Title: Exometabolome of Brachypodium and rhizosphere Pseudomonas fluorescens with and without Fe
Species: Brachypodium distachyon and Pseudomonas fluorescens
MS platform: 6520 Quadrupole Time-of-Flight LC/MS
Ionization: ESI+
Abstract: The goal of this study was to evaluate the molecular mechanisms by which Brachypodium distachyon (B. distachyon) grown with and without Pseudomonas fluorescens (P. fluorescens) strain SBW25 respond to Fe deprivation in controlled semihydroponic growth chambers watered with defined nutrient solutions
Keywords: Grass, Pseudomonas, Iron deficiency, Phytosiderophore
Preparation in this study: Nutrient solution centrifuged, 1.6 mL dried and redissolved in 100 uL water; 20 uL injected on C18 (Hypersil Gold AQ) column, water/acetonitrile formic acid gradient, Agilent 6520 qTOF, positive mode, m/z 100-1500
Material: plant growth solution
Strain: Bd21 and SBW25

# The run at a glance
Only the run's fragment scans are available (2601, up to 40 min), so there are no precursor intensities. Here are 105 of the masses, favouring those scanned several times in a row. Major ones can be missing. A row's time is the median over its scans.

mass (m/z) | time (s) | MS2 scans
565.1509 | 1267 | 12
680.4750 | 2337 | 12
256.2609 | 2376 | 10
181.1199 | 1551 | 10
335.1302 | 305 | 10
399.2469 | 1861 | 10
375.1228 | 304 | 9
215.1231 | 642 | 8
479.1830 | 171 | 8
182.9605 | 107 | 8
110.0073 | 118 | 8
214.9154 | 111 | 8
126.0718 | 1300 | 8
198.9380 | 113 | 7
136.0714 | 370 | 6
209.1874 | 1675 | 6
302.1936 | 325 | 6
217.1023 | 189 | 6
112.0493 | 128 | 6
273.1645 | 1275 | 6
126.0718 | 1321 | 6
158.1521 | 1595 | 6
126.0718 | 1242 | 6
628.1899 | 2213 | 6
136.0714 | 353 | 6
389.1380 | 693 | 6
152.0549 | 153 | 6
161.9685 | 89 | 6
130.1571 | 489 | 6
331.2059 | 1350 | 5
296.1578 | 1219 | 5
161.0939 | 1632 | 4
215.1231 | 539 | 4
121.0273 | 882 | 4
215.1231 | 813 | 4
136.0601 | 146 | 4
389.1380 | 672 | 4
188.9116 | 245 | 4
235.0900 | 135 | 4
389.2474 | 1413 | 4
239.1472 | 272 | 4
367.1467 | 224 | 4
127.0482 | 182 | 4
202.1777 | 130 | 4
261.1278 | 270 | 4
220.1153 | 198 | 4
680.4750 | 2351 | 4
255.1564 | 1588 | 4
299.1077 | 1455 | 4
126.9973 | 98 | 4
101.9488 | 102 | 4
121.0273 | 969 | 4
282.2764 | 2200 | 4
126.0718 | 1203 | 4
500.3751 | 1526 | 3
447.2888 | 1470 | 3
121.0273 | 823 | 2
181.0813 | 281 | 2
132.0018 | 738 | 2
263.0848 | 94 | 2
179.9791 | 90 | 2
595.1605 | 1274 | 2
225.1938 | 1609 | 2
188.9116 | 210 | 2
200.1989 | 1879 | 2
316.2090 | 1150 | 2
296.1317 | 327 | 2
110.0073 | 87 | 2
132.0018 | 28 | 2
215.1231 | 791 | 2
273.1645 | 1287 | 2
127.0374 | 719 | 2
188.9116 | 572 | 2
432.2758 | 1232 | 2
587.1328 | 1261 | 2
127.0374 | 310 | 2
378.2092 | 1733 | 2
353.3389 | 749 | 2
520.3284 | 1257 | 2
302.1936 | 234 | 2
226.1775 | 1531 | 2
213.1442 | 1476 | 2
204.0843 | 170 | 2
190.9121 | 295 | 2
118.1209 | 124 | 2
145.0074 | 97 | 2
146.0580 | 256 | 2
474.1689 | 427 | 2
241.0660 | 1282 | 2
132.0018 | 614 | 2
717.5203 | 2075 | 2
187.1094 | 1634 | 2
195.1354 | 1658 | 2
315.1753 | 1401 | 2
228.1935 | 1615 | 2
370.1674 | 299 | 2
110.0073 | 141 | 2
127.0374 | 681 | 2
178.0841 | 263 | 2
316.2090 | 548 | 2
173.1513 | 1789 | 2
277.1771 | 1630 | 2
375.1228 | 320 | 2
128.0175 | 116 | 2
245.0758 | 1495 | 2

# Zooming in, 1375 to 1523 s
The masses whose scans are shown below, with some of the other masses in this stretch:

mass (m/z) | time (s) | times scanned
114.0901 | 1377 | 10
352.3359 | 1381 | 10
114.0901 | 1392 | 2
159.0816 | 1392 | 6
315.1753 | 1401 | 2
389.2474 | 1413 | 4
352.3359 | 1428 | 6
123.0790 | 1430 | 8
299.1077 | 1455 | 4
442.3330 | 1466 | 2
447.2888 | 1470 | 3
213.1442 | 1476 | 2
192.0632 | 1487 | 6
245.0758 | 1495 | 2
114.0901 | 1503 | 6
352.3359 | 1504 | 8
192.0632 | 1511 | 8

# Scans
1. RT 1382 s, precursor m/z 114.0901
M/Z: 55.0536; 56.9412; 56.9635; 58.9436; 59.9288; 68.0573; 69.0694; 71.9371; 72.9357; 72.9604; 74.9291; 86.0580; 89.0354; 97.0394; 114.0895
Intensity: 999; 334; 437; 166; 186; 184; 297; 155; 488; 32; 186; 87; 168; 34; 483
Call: Losses from the precursor: CH3NO to 69.0694. The ion is C6H12NO+. A better scan would help confirm this. Much of the strong signal is not assigned to this ion.

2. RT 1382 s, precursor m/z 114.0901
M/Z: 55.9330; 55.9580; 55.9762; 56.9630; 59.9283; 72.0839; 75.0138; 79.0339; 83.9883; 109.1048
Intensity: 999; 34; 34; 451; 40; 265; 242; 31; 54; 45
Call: The ion is C6H12NO+. A better scan would help confirm this. Much of the strong signal is not assigned to this ion.

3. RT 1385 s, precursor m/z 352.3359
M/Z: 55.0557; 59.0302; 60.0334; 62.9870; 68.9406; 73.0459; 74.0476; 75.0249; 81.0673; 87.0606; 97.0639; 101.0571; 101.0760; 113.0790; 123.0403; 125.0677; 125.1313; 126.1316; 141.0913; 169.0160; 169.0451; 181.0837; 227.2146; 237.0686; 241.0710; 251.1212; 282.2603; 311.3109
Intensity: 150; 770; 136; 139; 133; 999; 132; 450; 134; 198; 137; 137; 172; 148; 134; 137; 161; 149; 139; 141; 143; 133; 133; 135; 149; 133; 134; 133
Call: By mass alone: 125.1313 C9H17+.

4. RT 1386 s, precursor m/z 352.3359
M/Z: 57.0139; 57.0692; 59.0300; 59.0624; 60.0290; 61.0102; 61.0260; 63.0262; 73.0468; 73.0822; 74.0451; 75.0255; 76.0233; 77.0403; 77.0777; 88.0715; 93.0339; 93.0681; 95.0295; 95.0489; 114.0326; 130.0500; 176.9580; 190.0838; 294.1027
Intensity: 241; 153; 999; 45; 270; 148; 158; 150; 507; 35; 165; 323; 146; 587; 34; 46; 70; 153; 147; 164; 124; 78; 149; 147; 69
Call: By mass alone: 95.0489 C6H7O+, 57.0692 C4H9+.

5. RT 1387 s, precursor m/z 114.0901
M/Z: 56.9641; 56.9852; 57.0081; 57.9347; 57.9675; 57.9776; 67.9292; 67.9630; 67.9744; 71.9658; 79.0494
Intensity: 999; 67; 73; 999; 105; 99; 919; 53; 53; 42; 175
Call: Tentative composition C6H12NO+. A better scan would help confirm this. Much of the strong signal is not assigned to this ion.

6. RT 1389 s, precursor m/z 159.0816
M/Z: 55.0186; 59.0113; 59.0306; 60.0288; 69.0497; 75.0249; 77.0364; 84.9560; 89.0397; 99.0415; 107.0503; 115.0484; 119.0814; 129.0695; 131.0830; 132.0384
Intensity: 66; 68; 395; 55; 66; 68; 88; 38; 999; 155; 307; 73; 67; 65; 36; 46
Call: By mass alone: 129.0695 C10H9+.

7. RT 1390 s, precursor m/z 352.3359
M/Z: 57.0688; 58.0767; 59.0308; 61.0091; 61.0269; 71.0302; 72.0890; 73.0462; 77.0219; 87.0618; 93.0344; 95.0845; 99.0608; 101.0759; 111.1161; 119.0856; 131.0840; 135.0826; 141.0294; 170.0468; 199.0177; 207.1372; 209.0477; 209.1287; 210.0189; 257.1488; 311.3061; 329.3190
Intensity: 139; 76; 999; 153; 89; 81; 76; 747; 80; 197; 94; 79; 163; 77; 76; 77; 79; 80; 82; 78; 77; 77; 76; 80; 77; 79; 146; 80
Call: By mass alone: 131.0840 C10H11+, 95.0845 C7H11+, 77.0219 C2H5O3+, 61.0269 C2H5O2+, 57.0688 C4H9+.

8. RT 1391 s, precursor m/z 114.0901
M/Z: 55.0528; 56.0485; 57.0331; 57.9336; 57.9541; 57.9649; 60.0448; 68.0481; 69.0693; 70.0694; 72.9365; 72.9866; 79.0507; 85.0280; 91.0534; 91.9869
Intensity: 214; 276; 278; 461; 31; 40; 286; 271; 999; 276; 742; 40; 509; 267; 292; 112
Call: Losses from the precursor: CH3NO to 69.0693, C2H6O to 68.0481. Ion C6H12NO+, likely [M+H]+ of C6H11NO; structure open.

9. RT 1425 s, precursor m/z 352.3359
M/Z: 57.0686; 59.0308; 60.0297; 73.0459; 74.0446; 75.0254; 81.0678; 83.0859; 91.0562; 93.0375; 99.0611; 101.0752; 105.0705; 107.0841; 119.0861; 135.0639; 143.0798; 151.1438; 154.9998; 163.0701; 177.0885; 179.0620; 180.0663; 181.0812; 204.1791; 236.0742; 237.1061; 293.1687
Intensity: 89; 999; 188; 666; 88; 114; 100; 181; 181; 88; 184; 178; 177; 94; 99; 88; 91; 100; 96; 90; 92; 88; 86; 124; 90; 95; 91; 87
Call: By mass alone: 143.0798 C6H11N2O2+, 107.0841 C8H11+, 83.0859 C6H11+, 57.0686 C4H9+.

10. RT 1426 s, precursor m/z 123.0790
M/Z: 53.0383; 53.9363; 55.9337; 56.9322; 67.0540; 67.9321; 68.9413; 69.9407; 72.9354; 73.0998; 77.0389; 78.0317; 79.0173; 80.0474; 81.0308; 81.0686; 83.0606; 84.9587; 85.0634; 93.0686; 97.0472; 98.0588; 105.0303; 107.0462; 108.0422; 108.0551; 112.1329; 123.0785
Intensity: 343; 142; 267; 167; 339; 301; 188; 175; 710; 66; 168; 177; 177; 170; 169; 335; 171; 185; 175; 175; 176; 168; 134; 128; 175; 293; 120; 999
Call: Losses from the precursor: CH2O to 93.0686, C2H2O to 81.0686. Tentative composition C8H11O+. Much of the strong signal is not assigned to this ion.

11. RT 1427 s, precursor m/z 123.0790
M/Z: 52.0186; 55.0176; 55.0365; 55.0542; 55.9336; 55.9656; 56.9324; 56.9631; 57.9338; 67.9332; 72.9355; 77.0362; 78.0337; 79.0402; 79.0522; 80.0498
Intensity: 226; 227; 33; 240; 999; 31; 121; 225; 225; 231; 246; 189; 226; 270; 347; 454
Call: Losses from the precursor: C5H8 to 55.0176. Tentative composition C8H11O+. A better scan would help confirm this. Much of the strong signal is not assigned to this ion.

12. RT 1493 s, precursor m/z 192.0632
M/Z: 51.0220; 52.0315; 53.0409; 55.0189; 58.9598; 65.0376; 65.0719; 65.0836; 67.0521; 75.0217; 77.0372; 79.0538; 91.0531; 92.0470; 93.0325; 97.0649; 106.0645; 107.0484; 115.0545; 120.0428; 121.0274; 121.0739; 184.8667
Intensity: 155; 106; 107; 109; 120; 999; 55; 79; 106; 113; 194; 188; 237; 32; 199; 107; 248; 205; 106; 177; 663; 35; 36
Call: Ion C10H10NO3+, likely [M+H]+ of C10H9NO3; structure open. A better scan would help confirm this.

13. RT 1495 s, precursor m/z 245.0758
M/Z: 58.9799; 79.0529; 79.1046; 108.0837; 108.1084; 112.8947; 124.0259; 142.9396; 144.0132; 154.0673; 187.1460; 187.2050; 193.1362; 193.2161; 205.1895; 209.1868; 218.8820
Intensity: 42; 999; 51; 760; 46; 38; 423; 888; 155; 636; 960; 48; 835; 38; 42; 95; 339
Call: Tentative composition C12H14NaO4+. A better scan would help confirm this. Much of the strong signal is not assigned to this ion.

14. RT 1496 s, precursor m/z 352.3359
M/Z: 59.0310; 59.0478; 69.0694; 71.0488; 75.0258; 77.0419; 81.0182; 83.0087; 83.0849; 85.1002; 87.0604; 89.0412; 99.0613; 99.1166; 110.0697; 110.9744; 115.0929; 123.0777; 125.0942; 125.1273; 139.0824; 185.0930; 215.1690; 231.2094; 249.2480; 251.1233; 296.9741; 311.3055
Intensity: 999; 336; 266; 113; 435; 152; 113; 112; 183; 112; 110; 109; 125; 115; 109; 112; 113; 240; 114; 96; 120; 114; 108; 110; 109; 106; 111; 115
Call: By mass alone: 99.1166 C7H15+, 85.1002 C6H13+, 83.0849 C6H11+, 69.0694 C5H9+, 59.0478 C3H7O+.

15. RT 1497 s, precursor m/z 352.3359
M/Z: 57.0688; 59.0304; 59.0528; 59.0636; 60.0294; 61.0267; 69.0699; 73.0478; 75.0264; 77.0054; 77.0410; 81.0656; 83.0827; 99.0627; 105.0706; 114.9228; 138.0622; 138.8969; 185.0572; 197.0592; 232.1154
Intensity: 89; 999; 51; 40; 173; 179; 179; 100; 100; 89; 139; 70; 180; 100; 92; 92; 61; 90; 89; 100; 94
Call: By mass alone: 69.0699 C5H9+, 57.0688 C4H9+.

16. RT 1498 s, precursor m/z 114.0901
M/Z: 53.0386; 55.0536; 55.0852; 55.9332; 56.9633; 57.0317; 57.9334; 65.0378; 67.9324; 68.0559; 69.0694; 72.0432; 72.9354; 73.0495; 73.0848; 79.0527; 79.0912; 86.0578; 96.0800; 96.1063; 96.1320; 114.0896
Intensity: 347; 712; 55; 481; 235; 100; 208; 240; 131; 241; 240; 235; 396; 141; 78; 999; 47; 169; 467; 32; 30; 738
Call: Losses from the precursor: H2O to 96.0800, H2O + NH3 to 79.0527, C3H6 to 72.0432, CH3NO to 69.0694. Ion C6H12NO+, likely [M+H]+ of C6H11NO; structure open.
Ranked candidates:
  Caprolactam, OC1=NCCCCC1 as [M+H]+: 9%
  Leucine, CC(C)CC(N)C(=O)O as [M+H-H2O]+: 7%
  5-amino-2-methylidenepentanal, C=C(C=O)CCCN as [M+H]+: 3%
  other: 81%

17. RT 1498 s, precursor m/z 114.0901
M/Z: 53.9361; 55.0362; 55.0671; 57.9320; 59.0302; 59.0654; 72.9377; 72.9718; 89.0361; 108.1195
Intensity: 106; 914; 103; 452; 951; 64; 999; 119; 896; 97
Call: The ion is C6H12NO+. A better scan would help confirm this. Much of the strong signal is not assigned to this ion.

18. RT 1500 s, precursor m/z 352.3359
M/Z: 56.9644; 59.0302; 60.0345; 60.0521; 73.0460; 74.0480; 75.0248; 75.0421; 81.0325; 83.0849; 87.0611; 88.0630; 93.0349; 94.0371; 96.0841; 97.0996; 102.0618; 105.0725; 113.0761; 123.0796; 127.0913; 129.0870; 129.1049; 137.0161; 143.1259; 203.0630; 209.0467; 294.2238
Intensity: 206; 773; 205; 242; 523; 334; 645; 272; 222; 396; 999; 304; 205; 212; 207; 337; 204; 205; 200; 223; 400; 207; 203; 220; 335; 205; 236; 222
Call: By mass alone: 97.0996 C7H13+, 83.0849 C6H11+.

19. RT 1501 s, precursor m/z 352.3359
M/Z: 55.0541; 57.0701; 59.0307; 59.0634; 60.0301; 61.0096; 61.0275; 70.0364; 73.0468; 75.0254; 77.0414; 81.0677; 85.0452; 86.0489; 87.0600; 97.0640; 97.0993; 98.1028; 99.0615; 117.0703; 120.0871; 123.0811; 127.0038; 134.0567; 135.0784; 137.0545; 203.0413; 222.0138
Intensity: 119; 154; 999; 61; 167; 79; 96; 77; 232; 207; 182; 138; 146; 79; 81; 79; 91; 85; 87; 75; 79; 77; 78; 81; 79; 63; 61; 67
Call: By mass alone: 97.0993 C7H13+, 61.0275 C2H5O2+, 57.0701 C4H9+, 55.0541 C4H7+.

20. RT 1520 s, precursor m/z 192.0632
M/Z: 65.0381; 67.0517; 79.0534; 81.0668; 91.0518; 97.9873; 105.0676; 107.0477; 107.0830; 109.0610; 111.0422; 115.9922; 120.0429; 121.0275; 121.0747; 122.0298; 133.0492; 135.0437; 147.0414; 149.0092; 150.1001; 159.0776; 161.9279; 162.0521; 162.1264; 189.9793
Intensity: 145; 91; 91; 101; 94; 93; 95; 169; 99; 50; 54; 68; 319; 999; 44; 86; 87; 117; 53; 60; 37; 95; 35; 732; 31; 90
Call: Losses from the precursor: CH2O to 162.0521. Ion C10H10NO3+, likely [M+H]+ of C10H9NO3; structure open. A better scan would help confirm this.

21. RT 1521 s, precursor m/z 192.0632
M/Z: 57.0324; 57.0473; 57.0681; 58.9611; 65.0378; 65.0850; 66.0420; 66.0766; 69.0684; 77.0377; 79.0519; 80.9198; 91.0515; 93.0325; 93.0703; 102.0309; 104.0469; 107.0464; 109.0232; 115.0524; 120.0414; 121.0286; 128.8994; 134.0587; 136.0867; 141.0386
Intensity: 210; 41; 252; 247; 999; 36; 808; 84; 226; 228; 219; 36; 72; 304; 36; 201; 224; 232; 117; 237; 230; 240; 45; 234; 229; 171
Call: Tentative composition C10H10NO3+. A better scan would help confirm this.

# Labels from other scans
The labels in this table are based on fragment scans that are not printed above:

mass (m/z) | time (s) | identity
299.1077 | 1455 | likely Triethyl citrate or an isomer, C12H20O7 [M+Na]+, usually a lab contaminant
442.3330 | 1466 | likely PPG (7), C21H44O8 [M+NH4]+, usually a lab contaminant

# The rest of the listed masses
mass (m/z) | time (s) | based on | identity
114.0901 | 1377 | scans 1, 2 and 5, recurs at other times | probably C6H12NO+ (the spectrum may be mixed) (perhaps background, or a peak's tail)
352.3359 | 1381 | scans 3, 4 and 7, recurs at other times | no label (perhaps background, or a peak's tail)
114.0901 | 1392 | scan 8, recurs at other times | probably C6H11NO [M+H]+ (perhaps background, or a peak's tail)
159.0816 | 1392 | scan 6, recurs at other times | no label (perhaps background, or a peak's tail)
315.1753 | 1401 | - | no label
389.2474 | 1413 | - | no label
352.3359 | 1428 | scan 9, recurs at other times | no label (perhaps background, or a peak's tail)
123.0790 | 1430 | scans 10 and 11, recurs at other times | tentatively C8H11O+ (the spectrum may be mixed) (perhaps background, or a peak's tail)
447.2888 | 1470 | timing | probably [M+Na]+ of the molecule that gives 442.3330 (likely PPG (7)), usually a lab contaminant
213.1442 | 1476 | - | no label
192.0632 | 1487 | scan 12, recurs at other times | probably C10H9NO3 [M+H]+ (perhaps background, or a peak's tail)
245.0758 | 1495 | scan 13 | tentatively C12H14NaO4+ (the spectrum may be mixed)
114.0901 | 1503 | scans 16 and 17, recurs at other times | probably C6H11NO [M+H]+ (perhaps background, or a peak's tail)
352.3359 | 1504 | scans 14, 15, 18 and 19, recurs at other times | no label (perhaps background, or a peak's tail)
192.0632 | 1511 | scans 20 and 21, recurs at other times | probably C10H9NO3 [M+H]+ (perhaps background, or a peak's tail)

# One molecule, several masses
- At 1466 s, 2 masses probably come from one molecule, likely PPG (7) (C21H44O8), usually a lab contaminant: 442.3330 [M+NH4]+ and 447.2888 [M+Na]+.